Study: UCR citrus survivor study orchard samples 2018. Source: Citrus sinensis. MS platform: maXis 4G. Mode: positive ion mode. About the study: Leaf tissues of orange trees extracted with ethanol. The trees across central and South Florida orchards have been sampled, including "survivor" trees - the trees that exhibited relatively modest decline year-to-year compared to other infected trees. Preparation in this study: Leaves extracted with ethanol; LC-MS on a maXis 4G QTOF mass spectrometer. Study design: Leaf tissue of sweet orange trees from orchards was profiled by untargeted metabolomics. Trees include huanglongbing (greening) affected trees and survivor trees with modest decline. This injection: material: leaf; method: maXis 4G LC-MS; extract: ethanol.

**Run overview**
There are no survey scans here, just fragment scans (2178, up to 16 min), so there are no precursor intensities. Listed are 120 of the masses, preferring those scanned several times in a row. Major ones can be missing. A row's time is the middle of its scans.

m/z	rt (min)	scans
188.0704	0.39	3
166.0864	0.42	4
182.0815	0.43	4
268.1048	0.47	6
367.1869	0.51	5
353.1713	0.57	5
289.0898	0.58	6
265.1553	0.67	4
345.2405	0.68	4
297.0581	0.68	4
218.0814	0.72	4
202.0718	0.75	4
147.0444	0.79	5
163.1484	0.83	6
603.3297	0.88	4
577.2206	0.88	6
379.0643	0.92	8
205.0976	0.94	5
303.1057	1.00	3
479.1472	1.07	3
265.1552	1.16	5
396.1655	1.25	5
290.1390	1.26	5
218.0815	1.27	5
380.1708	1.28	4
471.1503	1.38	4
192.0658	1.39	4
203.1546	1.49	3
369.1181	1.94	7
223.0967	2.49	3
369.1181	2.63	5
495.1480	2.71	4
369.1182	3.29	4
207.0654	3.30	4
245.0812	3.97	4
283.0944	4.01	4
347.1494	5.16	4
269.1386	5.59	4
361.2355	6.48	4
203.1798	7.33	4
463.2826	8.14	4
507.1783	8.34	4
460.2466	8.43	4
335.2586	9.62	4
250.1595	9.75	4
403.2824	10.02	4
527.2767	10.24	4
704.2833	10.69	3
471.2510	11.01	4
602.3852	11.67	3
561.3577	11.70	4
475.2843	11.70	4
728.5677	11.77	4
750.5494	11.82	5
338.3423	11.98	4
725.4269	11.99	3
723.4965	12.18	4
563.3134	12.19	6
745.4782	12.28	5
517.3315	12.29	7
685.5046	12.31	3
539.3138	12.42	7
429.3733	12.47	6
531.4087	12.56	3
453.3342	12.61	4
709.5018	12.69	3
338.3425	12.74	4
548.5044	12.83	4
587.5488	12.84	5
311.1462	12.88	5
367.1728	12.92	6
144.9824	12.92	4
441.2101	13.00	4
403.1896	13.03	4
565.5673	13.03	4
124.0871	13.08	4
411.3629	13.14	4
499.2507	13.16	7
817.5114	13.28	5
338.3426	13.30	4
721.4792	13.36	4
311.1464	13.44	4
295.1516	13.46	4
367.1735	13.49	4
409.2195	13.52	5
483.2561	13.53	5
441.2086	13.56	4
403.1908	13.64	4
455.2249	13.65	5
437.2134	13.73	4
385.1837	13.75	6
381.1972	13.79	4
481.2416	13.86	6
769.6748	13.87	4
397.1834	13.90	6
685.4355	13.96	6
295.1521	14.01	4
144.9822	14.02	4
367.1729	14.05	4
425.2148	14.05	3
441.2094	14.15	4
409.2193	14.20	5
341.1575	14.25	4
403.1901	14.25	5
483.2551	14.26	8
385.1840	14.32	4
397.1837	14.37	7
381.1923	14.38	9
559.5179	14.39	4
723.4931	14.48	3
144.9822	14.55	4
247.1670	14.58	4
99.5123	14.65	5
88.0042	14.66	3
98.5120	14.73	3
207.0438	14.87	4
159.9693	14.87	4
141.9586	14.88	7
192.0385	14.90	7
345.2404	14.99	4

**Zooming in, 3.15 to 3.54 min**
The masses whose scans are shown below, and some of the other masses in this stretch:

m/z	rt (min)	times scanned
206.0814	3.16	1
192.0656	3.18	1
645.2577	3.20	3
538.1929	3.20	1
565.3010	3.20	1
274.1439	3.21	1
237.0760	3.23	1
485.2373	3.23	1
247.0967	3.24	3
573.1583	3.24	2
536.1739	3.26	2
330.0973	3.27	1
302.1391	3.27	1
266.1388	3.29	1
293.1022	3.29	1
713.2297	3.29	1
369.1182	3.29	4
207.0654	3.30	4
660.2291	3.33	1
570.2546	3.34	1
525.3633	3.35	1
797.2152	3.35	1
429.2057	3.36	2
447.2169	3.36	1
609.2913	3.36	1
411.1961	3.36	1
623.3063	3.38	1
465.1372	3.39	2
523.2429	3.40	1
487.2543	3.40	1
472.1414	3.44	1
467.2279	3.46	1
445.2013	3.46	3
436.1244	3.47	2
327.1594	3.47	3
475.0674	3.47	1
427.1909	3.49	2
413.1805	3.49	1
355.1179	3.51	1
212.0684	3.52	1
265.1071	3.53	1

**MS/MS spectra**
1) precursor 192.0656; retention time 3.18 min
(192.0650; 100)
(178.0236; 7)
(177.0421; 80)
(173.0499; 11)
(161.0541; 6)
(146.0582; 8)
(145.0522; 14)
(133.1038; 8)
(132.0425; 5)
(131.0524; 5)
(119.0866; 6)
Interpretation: Likely formula C10H9NO3 ([M+H]+, ion C10H10NO3+). Confidence 0.90.
Peaks: m/z 145.0522 C9H7NO+• | m/z 177.0421 C9H7NO3+• | m/z 192.0650 C10H10NO3+ (precursor)

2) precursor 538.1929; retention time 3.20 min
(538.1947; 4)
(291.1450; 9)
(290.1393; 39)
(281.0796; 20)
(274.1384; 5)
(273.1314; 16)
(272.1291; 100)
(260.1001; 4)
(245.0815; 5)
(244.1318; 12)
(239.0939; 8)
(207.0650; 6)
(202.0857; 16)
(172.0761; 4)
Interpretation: Best ion formula, uncertain: C25H32NO12+.

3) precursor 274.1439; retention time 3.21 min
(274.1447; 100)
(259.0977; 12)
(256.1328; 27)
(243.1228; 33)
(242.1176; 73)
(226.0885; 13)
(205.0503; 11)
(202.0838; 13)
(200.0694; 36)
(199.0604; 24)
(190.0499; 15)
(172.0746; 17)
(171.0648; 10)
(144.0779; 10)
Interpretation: Composition C16H20NO3+; not identified further. This scan alone may not settle the call.

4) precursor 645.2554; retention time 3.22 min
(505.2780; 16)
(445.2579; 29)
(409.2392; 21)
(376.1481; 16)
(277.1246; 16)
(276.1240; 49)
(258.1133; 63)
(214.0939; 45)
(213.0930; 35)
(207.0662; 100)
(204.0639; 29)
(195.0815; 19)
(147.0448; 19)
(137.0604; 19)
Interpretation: Best ion formula, uncertain: C30H45O13S+. This scan alone may not settle the call.

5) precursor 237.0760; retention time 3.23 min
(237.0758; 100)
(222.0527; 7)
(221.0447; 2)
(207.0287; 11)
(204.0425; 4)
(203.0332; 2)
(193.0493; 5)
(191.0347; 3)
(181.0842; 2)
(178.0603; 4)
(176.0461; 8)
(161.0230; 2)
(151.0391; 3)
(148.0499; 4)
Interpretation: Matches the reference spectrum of 6,7,8-trimethoxychromen-2-one. Formula C12H12O5, ion [M+H]+, structure COc1cc2ccc(=O)oc2c(OC)c1OC. (Coumarins and derivatives).
Peaks: m/z 151.0391 C8H7O3+ (loss of C4H6O2) | m/z 161.0230 C9H5O3+ (loss of C3H8O2) | m/z 176.0461 C10H8O3+• | m/z 191.0347 C10H7O4+ (loss of C2H6O) | m/z 193.0493 C10H9O4+ (loss of C2H4O) | m/z 203.0332 C11H7O4+ | m/z 204.0425 C11H8O4+• | m/z 207.0287 C10H7O5+ (loss of C2H6) | m/z 221.0447 C11H9O5+ (loss of CH4) | m/z 222.0527 C11H10O5+• | m/z 237.0758 C12H13O5+ (precursor)

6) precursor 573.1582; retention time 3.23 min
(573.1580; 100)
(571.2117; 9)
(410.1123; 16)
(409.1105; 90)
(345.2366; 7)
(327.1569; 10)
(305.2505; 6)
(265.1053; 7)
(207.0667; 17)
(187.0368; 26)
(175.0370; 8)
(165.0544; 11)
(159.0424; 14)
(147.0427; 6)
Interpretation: Likely formula C26H30O13 ([M+Na]+, ion C26H30NaO13+). Confidence 0.91.
Peaks: m/z 159.0424 C8H8NaO2+ | m/z 165.0544 C9H9O3+ | m/z 175.0370 C8H8NaO3+ | m/z 187.0368 C9H8NaO3+ | m/z 265.1053 C12H18NaO5+ | m/z 327.1569 C18H24NaO4+ | m/z 409.1105 C17H22NaO10+ | m/z 573.1580 C26H30NaO13+ (precursor)
Possible structures for C26H30O13 [M+Na]+ (probability): COC(=O)C1=COC(OC2OC(CO)C(O)C(O)C2O)C2C(CO)=CC(OC(=O)C=Cc3ccc(O)cc3)C12: 0.31 | none of these: 0.69

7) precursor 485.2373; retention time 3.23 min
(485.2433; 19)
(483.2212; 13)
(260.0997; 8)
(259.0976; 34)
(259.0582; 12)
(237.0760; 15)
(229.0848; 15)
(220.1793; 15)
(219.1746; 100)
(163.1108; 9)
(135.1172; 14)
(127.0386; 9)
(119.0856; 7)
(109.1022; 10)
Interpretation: Low-mass fragments fit 135.1172 C10H15+, 127.0386 C6H7O3+, 119.0856 C9H11+.

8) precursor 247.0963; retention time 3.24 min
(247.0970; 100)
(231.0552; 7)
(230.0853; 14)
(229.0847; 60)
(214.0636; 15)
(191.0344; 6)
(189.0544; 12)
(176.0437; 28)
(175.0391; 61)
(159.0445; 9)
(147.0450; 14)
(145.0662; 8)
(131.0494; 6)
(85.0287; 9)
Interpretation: Composition C14H15O4+; not identified further.

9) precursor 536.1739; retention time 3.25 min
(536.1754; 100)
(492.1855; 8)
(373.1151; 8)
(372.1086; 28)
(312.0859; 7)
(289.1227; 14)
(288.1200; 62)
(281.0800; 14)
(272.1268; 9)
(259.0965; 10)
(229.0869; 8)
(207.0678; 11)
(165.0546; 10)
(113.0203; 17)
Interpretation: Best ion formula, uncertain: C23H31NNaO12+. This scan alone may not settle the call. Confidence 0.69.
Peaks: m/z 113.0203 C3H6NaO3+ | m/z 165.0546 C9H9O3+ | m/z 207.0678 C14H9NO+• | m/z 229.0869 C14H13O3+ | m/z 259.0965 C15H15O4+ | m/z 281.0800 C17H13O4+ | m/z 288.1200 C14H19NNaO4+ | m/z 492.1855 C22H31NNaO10+ (loss of CO2) | m/z 536.1754 C23H31NNaO12+ (precursor)

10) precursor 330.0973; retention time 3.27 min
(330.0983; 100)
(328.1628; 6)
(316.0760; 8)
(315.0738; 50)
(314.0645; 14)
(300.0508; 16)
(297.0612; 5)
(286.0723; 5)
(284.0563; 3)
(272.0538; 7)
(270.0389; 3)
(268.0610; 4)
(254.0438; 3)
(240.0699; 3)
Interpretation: Likely formula C17H15NO6 ([M+H]+, ion C17H16NO6+). Confidence 0.98. Likely class: Quinolines and derivatives.
Peaks: m/z 254.0438 C14H8NO4+ (loss of C3H8O2) | m/z 268.0610 C15H10NO4+ (loss of C2H6O2) | m/z 270.0389 C14H8NO5+ (loss of C3H8O) | m/z 284.0563 C15H10NO5+ (loss of C2H6O) | m/z 300.0508 C15H10NO6+ (loss of C2H6) | m/z 315.0738 C16H13NO6+• | m/z 330.0983 C17H16NO6+ (precursor)
Possible structures for C17H15NO6 [M+H]+ (probability): COc1c2c(cc3c1c(=O)c1ccc(O)c(OC)c1n3C)OCO2: 0.24 | none of these: 0.76

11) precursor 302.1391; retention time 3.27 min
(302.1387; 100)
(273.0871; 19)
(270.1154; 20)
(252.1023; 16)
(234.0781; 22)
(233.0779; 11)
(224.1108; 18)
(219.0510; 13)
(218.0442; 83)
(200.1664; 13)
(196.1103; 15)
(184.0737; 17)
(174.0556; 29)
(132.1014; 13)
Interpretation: Likely formula C17H19NO4 ([M+H]+, ion C17H20NO4+). Confidence 0.94.
Peaks: m/z 132.1014 C6H14NO2+ | m/z 174.0556 C10H8NO2+ | m/z 196.1103 C11H16O3+• | m/z 218.0442 C11H8NO4+ (loss of C6H12) | m/z 252.1023 C16H14NO2+ | m/z 302.1387 C17H20NO4+ (precursor)

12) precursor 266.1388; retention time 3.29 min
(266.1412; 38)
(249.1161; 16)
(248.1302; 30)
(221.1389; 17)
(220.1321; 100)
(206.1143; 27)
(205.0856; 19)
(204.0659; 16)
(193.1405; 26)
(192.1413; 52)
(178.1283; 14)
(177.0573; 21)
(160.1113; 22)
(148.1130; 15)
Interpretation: Composition C14H20NO4+; not identified further.

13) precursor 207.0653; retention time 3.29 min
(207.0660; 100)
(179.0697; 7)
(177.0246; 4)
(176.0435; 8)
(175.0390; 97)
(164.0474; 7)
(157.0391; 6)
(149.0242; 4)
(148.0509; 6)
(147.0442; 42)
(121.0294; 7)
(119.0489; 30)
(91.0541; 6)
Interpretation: [M+H-H2O]+ of C11H12O5: Sinapic acid, COc1cc(C=CC(=O)O)cc(OC)c1O, or an isomer much like it. Confidence 0.96. Likely class: Cinnamic acids and derivatives.
Peaks: m/z 91.0541 C7H7+ | m/z 119.0489 C8H7O+ (loss of C3H4O3) | m/z 147.0442 C9H7O2+ (loss of C2H4O2) | m/z 149.0242 C8H5O3+ (loss of C3H6O) | m/z 175.0390 C10H7O3+ (loss of CH4O) | m/z 179.0697 C10H11O3+ (loss of CO) | m/z 207.0660 C11H11O4+ (precursor)
Possible structures for C11H12O5 [M+H-H2O]+ (probability): Sinapic acid, COc1cc(C=CC(=O)O)cc(OC)c1O: 0.41 | none of these: 0.59

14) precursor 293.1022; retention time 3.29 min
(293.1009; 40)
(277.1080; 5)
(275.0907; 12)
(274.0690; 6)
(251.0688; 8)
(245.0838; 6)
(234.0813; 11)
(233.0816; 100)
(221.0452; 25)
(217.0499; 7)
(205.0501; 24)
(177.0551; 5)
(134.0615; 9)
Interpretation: Likely formula C15H16O6 ([M+H]+, ion C15H17O6+). Confidence 0.97. Likely class: Coumarins and derivatives.
Peaks: m/z 177.0551 C10H9O3+ | m/z 205.0501 C11H9O4+ (loss of C4H8O2) | m/z 217.0499 C12H9O4+ (loss of C3H8O2) | m/z 221.0452 C11H9O5+ (loss of C4H8O) | m/z 233.0816 C13H13O4+ (loss of C2H4O2) | m/z 275.0907 C15H15O5+ (loss of H2O) | m/z 293.1009 C15H17O6+ (precursor)
Possible structures for C15H16O6 [M+H]+ (probability): Grandmarin, COc1cc2c(c3oc(=O)ccc13)C(O)C(O)C(C)(C)O2: 0.32 | none of these: 0.68

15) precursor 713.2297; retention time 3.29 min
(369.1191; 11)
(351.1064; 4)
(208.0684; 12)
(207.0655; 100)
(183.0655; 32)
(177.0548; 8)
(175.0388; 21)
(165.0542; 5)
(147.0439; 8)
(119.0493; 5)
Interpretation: Likely formula C32H40O18 ([M+H]+, ion C32H41O18+). Confidence 0.96.
Peaks: m/z 119.0493 C8H7O+ | m/z 147.0439 C9H7O2+ | m/z 165.0542 C9H9O3+ | m/z 175.0388 C10H7O3+ | m/z 177.0548 C10H9O3+ | m/z 183.0655 C9H11O4+ | m/z 207.0655 C11H11O4+ | m/z 351.1064 C17H19O8+ | m/z 369.1191 C17H21O9+

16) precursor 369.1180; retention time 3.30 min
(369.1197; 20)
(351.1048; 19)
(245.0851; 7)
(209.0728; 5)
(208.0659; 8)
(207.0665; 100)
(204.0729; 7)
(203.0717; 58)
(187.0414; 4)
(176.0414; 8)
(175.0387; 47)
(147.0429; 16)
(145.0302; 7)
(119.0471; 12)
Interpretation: Composition C17H21O9+; not identified further. This scan alone may not settle the call.

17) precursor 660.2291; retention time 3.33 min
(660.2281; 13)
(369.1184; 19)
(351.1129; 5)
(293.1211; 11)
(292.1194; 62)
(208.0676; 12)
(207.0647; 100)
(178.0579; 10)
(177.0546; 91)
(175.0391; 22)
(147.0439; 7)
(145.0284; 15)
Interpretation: Composition C32H38NO14+; not identified further. Confidence 0.95.
Peaks: m/z 145.0284 C9H5O2+ | m/z 147.0439 C9H7O2+ | m/z 175.0391 C10H7O3+ | m/z 177.0546 C10H9O3+ | m/z 207.0647 C11H11O4+ | m/z 351.1129 C10H23O13+ | m/z 369.1184 C17H21O9+ | m/z 660.2281 C32H38NO14+ (precursor)

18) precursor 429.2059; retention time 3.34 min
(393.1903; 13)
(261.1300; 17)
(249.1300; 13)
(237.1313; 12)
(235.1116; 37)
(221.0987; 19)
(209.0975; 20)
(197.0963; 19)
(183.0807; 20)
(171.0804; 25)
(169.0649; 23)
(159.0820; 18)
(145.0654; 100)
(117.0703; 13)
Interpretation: Best ion formula, uncertain: C28H29O4+. Another ion of the same compound would help confirm this. Confidence 0.73.
Peaks: m/z 117.0703 C9H9+ | m/z 145.0654 C10H9O+ | m/z 169.0649 C12H9O+ | m/z 171.0804 C12H11O+ | m/z 183.0807 C13H11O+ | m/z 197.0963 C14H13O+ | m/z 235.1116 C17H15O+

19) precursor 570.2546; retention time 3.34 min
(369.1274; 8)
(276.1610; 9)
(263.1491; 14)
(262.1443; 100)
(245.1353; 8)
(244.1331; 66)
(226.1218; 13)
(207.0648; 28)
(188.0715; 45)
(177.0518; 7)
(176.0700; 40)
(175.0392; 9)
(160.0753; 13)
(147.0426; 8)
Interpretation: Likely formula C27H39NO12 ([M+H]+, ion C27H40NO12+). Confidence 0.92.
Peaks: m/z 160.0753 C10H10NO+ | m/z 175.0392 C10H7O3+ | m/z 176.0700 C10H10NO2+ | m/z 188.0715 C11H10NO2+ | m/z 207.0648 C11H11O4+ | m/z 226.1218 C15H16NO+ | m/z 244.1331 C15H18NO2+ | m/z 262.1443 C15H20NO3+

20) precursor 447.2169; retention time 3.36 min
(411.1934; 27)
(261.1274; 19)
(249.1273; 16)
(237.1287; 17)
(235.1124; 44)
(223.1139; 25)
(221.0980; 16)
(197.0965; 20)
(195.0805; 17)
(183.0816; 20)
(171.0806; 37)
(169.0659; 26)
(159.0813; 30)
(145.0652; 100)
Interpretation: Best ion formula, uncertain: C28H31O5+. Confidence 0.79.
Peaks: m/z 145.0652 C10H9O+ | m/z 159.0813 C11H11O+ | m/z 171.0806 C12H11O+ | m/z 195.0805 C14H11O+ | m/z 197.0965 C14H13O+ | m/z 235.1124 C17H15O+ | m/z 249.1273 C18H17O+ | m/z 261.1274 C19H17O+

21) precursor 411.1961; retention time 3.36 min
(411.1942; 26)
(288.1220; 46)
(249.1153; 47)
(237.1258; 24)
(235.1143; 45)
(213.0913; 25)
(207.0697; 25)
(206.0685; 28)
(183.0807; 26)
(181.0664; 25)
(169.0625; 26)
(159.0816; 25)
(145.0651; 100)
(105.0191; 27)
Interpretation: Unknown.

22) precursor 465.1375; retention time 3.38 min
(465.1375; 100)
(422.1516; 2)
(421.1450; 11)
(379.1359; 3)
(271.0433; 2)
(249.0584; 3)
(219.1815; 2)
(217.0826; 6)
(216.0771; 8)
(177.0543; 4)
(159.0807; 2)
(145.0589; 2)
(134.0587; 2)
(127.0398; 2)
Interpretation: Best ion formula, uncertain: C20H26NaO11+.

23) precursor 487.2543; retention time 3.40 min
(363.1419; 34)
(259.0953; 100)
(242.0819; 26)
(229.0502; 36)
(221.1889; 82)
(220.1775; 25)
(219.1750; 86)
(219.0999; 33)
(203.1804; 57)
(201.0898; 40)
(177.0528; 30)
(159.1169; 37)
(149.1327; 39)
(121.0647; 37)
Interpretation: Best ion formula, uncertain: C24H39O10+.

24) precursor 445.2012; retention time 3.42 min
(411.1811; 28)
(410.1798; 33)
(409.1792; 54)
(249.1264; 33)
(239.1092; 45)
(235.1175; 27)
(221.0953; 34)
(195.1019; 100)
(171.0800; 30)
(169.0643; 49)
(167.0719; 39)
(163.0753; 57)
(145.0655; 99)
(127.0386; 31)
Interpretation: Neutral losses: 2 H2O to 409.1792. Low-mass fragments fit 127.0386 C6H7O3+.

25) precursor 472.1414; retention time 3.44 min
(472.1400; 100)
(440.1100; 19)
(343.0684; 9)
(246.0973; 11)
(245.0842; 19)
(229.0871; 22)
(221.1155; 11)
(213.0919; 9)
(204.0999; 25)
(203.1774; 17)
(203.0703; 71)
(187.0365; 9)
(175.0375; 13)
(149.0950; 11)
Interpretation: Unknown.

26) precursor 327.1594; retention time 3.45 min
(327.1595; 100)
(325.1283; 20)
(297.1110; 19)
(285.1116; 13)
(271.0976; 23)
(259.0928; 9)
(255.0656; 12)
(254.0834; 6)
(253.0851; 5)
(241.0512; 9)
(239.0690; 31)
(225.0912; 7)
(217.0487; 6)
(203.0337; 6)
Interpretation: Likely formula C20H22O4 ([M+H]+, ion C20H23O4+).

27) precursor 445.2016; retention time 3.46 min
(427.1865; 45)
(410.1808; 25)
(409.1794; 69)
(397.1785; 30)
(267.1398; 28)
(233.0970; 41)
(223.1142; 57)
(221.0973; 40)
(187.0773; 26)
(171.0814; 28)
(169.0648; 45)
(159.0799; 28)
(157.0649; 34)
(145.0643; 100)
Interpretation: Best ion formula, uncertain: C28H29O5+. Confidence 0.51.
Peaks: m/z 145.0643 C10H9O+ | m/z 157.0649 C11H9O+ | m/z 159.0799 C11H11O+ | m/z 169.0648 C12H9O+ | m/z 171.0814 C12H11O+ | m/z 233.0970 C17H13O+ | m/z 397.1785 C27H25O3+ (loss of CH4O2) | m/z 409.1794 C28H25O3+ (loss of 2 H2O)

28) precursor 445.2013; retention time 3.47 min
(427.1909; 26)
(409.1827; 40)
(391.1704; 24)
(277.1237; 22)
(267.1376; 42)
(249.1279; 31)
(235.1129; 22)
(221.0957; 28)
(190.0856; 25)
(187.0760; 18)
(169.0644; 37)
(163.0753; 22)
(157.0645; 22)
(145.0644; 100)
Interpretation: Best ion formula, uncertain: C28H29O5+. Confidence 0.51.
Peaks: m/z 145.0644 C10H9O+ | m/z 157.0645 C11H9O+ | m/z 163.0753 C10H11O2+ | m/z 169.0644 C12H9O+ | m/z 187.0760 C12H11O2+ | m/z 221.0957 C16H13O+ | m/z 249.1279 C18H17O+ | m/z 267.1376 C18H19O2+ | m/z 391.1704 C28H23O2+ (loss of 3 H2O) | m/z 427.1909 C28H27O4+ (loss of H2O)

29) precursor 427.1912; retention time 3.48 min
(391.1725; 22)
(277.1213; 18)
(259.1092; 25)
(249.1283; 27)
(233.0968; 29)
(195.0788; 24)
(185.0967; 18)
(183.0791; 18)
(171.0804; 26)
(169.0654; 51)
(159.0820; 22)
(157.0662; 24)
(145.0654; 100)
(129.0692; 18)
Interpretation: Best ion formula, uncertain: C28H27O4+. Confidence 0.51.
Peaks: m/z 129.0692 C10H9+ | m/z 145.0654 C10H9O+ | m/z 169.0654 C12H9O+ | m/z 171.0804 C12H11O+ | m/z 185.0967 C13H13O+ | m/z 233.0968 C17H13O+ | m/z 249.1283 C18H17O+ | m/z 277.1213 C19H17O2+

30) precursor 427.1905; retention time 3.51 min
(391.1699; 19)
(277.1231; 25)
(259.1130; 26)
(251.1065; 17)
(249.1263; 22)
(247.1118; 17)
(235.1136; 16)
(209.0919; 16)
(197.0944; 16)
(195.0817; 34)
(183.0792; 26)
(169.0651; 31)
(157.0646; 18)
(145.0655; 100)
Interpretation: Best ion formula, uncertain: C28H27O4+.

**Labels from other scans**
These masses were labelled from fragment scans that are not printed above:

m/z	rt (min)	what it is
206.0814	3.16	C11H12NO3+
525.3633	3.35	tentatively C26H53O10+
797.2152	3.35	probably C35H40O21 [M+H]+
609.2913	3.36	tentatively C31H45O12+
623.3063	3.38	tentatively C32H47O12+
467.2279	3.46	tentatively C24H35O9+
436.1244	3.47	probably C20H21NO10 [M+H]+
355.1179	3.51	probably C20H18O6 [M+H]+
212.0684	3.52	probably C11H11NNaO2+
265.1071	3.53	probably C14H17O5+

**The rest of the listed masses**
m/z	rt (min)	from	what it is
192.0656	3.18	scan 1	probably C10H9NO3 [M+H]+
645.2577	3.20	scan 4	tentatively C30H45O13S+
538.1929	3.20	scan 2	tentatively C25H32NO12+
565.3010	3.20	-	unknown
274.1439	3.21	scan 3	probably C16H20NO3+
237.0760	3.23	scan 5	putatively 6,7,8-trimethoxychromen-2-one, C12H12O5 [M+H]+
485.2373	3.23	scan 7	unknown
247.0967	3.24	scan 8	probably C14H15O4+
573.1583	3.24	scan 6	probably C26H30O13 [M+Na]+
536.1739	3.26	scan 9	tentatively C23H31NNaO12+
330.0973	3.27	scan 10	probably C17H15NO6 [M+H]+
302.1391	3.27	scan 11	probably C17H19NO4 [M+H]+
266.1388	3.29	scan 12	probably C14H20NO4+
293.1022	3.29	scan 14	probably C15H16O6 [M+H]+
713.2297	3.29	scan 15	probably C32H40O18 [M+H]+
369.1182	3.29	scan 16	probably C17H21O9+
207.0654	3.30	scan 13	Sinapic acid or an isomer, C11H12O5 [M+H-H2O]+
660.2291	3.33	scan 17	C32H38NO14+
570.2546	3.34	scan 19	probably C27H39NO12 [M+H]+
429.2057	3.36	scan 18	tentatively C28H29O4+
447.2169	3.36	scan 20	tentatively C28H31O5+
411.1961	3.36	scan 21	unknown
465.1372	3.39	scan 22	tentatively C20H26NaO11+
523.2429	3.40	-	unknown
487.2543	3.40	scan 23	tentatively C24H39O10+
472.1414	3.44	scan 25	unknown
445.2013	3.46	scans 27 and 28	tentatively C28H29O5+
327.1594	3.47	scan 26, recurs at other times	probably C20H22O4 [M+H]+ (perhaps background, or a peak's tail)
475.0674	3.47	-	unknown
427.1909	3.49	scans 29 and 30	tentatively C28H27O4+
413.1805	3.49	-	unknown